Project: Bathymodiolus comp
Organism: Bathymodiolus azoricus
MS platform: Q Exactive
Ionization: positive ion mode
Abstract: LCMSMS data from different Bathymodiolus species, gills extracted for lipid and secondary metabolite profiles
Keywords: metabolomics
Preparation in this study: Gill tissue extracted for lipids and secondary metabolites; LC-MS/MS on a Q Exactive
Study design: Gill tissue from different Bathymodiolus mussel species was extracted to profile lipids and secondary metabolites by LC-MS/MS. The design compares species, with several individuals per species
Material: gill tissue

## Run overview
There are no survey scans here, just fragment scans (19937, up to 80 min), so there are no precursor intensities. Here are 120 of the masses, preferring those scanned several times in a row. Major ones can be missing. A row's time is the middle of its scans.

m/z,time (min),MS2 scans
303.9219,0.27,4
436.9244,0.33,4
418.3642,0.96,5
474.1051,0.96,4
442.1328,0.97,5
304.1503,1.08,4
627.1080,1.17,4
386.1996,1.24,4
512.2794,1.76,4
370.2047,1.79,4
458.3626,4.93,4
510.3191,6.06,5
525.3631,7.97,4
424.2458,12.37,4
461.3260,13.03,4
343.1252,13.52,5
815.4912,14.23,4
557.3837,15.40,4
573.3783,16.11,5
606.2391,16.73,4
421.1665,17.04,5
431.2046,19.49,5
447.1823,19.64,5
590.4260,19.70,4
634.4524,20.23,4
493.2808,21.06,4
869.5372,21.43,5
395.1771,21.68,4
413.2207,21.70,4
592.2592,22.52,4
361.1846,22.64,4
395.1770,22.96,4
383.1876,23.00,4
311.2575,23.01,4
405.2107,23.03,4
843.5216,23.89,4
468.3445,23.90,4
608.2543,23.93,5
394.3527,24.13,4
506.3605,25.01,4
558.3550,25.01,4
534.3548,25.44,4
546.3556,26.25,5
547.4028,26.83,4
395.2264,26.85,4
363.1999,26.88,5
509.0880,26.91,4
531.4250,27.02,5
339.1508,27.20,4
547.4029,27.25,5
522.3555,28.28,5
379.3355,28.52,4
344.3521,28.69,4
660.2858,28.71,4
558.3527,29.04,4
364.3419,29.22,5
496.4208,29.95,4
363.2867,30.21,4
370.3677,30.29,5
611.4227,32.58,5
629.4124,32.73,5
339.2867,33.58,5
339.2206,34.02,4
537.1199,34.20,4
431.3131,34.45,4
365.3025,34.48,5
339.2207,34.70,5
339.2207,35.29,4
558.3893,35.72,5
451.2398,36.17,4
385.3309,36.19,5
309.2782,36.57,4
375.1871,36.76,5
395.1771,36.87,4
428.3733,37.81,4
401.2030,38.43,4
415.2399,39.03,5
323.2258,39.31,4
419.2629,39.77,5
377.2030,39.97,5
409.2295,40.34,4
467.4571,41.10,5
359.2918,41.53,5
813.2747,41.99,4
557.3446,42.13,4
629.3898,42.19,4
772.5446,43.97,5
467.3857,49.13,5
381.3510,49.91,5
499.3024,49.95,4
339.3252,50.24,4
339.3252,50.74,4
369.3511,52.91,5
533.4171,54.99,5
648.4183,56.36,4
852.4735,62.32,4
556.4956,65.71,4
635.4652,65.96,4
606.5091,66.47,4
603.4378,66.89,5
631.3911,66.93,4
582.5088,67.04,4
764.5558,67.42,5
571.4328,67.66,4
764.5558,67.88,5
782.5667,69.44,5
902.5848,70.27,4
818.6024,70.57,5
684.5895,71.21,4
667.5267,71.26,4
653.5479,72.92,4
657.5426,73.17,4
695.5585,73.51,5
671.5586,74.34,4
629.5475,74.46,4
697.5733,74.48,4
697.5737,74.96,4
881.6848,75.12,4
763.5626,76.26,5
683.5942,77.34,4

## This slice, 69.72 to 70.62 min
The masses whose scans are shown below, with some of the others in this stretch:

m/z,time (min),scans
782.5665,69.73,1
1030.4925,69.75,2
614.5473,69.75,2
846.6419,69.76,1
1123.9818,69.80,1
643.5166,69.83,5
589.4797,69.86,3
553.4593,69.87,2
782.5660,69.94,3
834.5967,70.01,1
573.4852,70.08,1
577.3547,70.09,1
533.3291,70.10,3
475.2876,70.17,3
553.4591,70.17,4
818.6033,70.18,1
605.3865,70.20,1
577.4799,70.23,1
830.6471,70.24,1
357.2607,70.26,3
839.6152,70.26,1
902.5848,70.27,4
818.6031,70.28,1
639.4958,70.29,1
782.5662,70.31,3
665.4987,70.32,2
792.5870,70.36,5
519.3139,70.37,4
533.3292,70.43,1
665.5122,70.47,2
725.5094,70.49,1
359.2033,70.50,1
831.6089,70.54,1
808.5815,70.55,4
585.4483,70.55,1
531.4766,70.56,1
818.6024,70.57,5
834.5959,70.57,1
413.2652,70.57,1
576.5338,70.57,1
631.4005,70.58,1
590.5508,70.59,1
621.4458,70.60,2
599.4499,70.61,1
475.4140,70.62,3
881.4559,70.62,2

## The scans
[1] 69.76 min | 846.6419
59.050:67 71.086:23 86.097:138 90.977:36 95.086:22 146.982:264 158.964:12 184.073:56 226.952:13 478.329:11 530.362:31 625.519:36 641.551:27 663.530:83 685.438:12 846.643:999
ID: By mass alone: 95.086 C7H11+, 86.097 C5H12N+, 71.086 C5H11+, 59.050 C3H7O+. No confident formula. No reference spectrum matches.

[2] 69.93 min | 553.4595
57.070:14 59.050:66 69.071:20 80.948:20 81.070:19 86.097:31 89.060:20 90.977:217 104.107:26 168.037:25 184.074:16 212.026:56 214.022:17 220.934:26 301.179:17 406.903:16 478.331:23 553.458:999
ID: By mass alone: 104.107 C5H14NO+, 89.060 C4H9O2+, 86.097 C5H12N+, 69.071 C5H9+, 59.050 C3H7O+. No confident formula. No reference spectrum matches.

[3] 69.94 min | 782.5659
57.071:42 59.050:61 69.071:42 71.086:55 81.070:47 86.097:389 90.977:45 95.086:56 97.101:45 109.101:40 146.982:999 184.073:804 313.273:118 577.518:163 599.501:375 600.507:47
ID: Ion C42H82NNaO8P+, likely [M+Na]+ of C42H82NO8P; structure open. Estimated probability 0.72. Class: Glycerophospholipids.

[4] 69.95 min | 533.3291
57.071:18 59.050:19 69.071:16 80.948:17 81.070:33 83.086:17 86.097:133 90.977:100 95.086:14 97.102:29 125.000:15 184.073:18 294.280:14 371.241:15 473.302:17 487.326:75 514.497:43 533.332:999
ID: Precursor loses CH2O2 to 487.326. By mass alone: 97.102 C7H13+, 86.097 C5H12N+, 83.086 C6H11+, 81.070 C6H9+, 59.050 C3H7O+. No confident formula. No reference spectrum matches.

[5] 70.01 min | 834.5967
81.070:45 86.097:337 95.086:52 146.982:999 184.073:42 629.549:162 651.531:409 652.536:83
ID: Ion C46H86NNaO8P+, likely [M+Na]+ of C46H86NO8P; structure open. Estimated probability 0.81. Class: Glycerophospholipids.

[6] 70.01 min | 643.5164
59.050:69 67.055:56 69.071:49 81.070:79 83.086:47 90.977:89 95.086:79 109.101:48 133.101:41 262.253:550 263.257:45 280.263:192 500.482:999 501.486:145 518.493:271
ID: Tentatively CCCCCCCCCC=CCCC=CC(O)C(COP(=O)(O)CCN)NC(=O)CCCCCCCCCCCCCCC or a related isomer (C36H71N2O5P, [M+H]+). Estimated probability 0.52. Class: Sphingolipids.
Possible structures for C36H71N2O5P [M+H]+ (probability): CCCCCCCCCC=CCCC=CC(O)C(COP(=O)(O)CCN)NC(=O)CCCCCCCCCCCCCCC, p=28%; none of these, p=72%

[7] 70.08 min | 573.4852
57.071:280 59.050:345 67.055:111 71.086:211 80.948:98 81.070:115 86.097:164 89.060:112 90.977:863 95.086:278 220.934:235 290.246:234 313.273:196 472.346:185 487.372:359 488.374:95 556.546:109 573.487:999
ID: By mass alone: 95.086 C7H11+, 86.097 C5H12N+, 81.070 C6H9+, 71.086 C5H11+, 57.071 C4H9+. Commonly read as 86.097 (leucine or isoleucine immonium), though other structures fit. No confident formula. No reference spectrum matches.

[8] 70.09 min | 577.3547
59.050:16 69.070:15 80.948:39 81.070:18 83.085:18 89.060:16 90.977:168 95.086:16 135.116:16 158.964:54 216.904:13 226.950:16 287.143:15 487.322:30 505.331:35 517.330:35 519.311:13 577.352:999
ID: By mass alone: 95.086 C7H11+, 89.060 C4H9O2+, 83.085 C6H11+, 81.070 C6H9+, 59.050 C3H7O+. No confident formula. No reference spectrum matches.

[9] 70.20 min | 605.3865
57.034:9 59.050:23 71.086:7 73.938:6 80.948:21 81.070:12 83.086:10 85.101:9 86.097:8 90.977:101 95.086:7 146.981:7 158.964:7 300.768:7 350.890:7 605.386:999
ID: By mass alone: 85.101 C6H13+, 83.086 C6H11+, 81.070 C6H9+, 59.050 C3H7O+, 57.034 C3H5O+. No confident formula. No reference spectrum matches.

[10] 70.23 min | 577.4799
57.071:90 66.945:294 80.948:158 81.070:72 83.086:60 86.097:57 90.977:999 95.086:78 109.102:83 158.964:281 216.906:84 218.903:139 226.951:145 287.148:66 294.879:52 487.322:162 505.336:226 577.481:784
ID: By mass alone: 109.102 C8H13+, 95.086 C7H11+, 83.086 C6H11+, 81.070 C6H9+, 57.071 C4H9+. No confident formula. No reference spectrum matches.

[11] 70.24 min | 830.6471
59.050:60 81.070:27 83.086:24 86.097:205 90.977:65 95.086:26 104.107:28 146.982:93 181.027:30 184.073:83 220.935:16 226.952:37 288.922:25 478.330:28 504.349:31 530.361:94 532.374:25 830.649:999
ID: By mass alone: 104.107 C5H14NO+, 95.086 C7H11+, 86.097 C5H12N+, 81.070 C6H9+, 59.050 C3H7O+. No confident formula. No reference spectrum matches.

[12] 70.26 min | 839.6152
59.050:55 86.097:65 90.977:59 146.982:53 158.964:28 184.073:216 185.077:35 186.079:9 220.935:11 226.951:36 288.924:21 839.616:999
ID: By mass alone: 86.097 C5H12N+, 59.050 C3H7O+. No confident formula. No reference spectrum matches.

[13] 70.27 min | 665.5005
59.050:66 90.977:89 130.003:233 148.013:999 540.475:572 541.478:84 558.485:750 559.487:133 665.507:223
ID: Ion C36H71N2NaO5P+, likely [M+Na]+ of C36H71N2O5P; structure open. Another ion of the same compound would help confirm this. Estimated probability 0.80.

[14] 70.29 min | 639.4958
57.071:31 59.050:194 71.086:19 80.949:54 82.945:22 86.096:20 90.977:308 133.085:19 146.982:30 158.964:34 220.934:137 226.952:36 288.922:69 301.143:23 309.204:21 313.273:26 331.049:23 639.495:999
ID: By mass alone: 86.096 C5H12N+, 71.086 C5H11+, 59.050 C3H7O+. No confident formula. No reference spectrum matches.

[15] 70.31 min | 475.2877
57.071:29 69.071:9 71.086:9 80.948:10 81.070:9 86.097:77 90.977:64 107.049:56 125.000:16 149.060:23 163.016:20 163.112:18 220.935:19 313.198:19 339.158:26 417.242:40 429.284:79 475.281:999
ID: Precursor loses CH2O2 to 429.284. By mass alone: 107.049 C7H7O+, 86.097 C5H12N+, 81.070 C6H9+, 69.071 C5H9+, 57.071 C4H9+. Commonly read as 86.097 (leucine or isoleucine immonium), though other structures fit. No confident formula. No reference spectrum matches.

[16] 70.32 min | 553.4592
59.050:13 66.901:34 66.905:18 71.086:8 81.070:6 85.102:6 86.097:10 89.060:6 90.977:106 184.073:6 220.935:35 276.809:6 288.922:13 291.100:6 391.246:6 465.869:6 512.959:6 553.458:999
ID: Tentative composition C35H62NaO3+. Another ion of the same compound would help confirm this.

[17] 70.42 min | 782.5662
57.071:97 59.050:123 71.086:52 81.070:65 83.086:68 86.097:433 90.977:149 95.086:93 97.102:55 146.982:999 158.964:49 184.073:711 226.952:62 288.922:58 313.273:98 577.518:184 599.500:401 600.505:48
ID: Ion C42H82NNaO8P+, likely [M+Na]+ of C42H82NO8P; structure open. Estimated probability 0.71. Class: Glycerophospholipids.

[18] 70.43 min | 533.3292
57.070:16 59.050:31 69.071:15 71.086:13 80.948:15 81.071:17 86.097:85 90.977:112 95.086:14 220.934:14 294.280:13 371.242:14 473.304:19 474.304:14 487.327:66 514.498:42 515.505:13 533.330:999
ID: By mass alone: 95.086 C7H11+, 86.097 C5H12N+, 81.071 C6H9+, 69.071 C5H9+, 57.070 C4H9+. No confident formula. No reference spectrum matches.

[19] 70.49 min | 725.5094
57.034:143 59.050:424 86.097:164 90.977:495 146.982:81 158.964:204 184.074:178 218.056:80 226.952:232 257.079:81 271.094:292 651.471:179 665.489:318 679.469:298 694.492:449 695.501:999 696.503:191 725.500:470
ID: Precursor loses CH2O to 695.501, C2H6O to 679.469, C2H4O2 to 665.489. By mass alone: 86.097 C5H12N+, 59.050 C3H7O+. No confident formula. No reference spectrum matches.

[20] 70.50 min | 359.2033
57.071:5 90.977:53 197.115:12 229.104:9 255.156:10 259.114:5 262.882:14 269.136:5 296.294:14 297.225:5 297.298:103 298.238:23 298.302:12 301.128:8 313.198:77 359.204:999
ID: Precursor loses CH2O2 to 313.198. By mass alone: 57.071 C4H9+. No confident formula. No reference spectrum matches.

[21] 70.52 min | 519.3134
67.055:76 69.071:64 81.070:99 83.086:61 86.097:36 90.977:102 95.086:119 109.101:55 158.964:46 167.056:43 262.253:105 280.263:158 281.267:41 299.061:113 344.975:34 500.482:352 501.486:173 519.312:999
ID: By mass alone: 95.086 C7H11+, 83.086 C6H11+, 81.070 C6H9+, 69.071 C5H9+, 67.055 C5H7+. No confident formula. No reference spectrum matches.

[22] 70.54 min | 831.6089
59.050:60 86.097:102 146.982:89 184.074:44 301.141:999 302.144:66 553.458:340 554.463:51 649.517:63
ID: By mass alone: 86.097 C5H12N+, 59.050 C3H7O+. No confident formula. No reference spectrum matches.

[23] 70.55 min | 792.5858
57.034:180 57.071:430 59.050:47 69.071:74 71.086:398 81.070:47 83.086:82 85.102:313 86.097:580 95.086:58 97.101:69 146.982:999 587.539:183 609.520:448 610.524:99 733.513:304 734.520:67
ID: Precursor loses C3H9N to 733.513. By mass alone: 86.097 C5H12N+, 85.102 C6H13+, 71.086 C5H11+, 57.071 C4H9+, 57.034 C3H5O+. No confident formula. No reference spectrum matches.

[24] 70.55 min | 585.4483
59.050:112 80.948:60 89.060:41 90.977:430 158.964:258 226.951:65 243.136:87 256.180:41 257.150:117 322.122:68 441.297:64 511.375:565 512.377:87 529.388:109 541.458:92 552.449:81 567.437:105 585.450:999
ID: Precursor loses C4H8 to 529.388. Tentative composition C35H62NaO5+. The call may need more than this one scan.

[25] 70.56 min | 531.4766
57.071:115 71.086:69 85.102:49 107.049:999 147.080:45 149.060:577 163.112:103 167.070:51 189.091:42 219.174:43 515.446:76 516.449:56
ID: [M+H]+ of C35H62O3; probably Irganox 1076, CCCCCCCCCCCCCCCCCCOC(=O)CCc1cc(C(C)(C)C)c(O)c(C(C)(C)C)c1 or a near isomer. Estimated probability 0.76. Class: Fatty Acyls.

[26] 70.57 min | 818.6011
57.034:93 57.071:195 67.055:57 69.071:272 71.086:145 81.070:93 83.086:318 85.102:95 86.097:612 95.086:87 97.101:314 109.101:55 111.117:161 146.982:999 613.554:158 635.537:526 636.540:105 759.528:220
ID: Precursor loses C3H9N to 759.528. Likely the lipid PC O-38:4 (C46H86NO7P, [M+Na]+). Estimated probability 0.79.

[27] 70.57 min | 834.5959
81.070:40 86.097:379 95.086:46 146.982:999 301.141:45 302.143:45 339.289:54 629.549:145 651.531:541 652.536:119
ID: Ion C46H86NNaO8P+, likely [M+Na]+ of C46H86NO8P; structure open. Estimated probability 0.80. Class: Glycerophospholipids.

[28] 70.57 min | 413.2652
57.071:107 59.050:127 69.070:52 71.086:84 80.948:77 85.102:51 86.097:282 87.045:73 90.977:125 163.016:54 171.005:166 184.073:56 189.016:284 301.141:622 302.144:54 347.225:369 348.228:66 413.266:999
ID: By mass alone: 87.045 C4H7O2+, 86.097 C5H12N+, 85.102 C6H13+, 71.086 C5H11+, 69.070 C5H9+. No confident formula. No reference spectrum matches.

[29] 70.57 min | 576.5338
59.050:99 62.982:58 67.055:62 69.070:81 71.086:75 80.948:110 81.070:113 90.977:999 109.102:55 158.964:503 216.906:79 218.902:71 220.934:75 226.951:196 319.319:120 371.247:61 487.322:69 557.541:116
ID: By mass alone: 81.070 C6H9+, 71.086 C5H11+, 69.070 C5H9+, 67.055 C5H7+, 59.050 C3H7O+. No confident formula. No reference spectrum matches.

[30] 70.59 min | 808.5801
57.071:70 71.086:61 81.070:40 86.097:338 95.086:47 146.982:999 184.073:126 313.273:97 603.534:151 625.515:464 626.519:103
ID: Ion C44H84NNaO8P+, likely [M+Na]+ of C44H84NO8P; structure open. Estimated probability 0.81. Class: Glycerophospholipids.

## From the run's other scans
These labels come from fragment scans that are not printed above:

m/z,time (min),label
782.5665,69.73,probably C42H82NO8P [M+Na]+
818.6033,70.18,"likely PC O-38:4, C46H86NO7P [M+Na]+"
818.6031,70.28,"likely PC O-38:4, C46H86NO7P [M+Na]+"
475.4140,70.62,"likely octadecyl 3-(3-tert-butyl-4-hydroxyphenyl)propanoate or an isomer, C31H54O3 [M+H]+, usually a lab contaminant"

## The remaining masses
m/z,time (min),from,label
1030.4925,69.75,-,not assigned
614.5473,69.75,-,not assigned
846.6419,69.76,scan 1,not assigned
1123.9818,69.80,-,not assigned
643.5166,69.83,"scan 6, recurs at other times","tentatively CCCCCCCCCC=CCCC=CC(O)C(COP(=O)(O)CCN)NC(=O)CCCCCCCCCCCCCCC or an isomer, C36H71N2O5P [M+H]+ (perhaps background, or a peak's tail)"
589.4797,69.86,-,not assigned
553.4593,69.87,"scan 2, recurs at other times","not assigned (perhaps background, or a peak's tail)"
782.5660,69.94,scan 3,probably C42H82NO8P [M+Na]+
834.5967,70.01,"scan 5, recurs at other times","probably C46H86NO8P [M+Na]+ (perhaps background, or a peak's tail)"
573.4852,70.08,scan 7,not assigned
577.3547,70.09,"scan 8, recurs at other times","not assigned (perhaps background, or a peak's tail)"
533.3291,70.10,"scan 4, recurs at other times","not assigned (perhaps background, or a peak's tail)"
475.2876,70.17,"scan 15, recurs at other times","not assigned (perhaps background, or a peak's tail)"
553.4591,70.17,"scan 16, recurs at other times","tentatively C35H62NaO3+ (perhaps background, or a peak's tail)"
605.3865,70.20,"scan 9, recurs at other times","not assigned (perhaps background, or a peak's tail)"
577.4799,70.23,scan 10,not assigned
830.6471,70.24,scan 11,not assigned
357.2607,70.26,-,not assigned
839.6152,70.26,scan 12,not assigned
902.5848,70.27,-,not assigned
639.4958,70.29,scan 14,not assigned
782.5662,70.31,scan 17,probably C42H82NO8P [M+Na]+
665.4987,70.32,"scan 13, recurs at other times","probably C36H71N2O5P [M+Na]+ (perhaps background, or a peak's tail)"
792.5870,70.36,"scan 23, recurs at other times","not assigned (perhaps background, or a peak's tail)"
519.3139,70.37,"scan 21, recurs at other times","not assigned (perhaps background, or a peak's tail)"
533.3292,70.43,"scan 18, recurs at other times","not assigned (perhaps background, or a peak's tail)"
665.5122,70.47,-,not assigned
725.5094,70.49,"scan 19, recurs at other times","not assigned (perhaps background, or a peak's tail)"
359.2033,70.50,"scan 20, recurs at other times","not assigned (perhaps background, or a peak's tail)"
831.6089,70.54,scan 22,not assigned
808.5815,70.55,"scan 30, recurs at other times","probably C44H84NO8P [M+Na]+ (perhaps background, or a peak's tail)"
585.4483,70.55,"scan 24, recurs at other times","tentatively C35H62NaO5+ (perhaps background, or a peak's tail)"
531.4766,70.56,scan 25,"likely Irganox 1076 or an isomer, C35H62O3 [M+H]+, usually a lab contaminant"
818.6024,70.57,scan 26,"likely PC O-38:4, C46H86NO7P [M+Na]+"
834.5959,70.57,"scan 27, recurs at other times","probably C46H86NO8P [M+Na]+ (perhaps background, or a peak's tail)"
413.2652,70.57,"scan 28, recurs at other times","not assigned (perhaps background, or a peak's tail)"
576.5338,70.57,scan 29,not assigned
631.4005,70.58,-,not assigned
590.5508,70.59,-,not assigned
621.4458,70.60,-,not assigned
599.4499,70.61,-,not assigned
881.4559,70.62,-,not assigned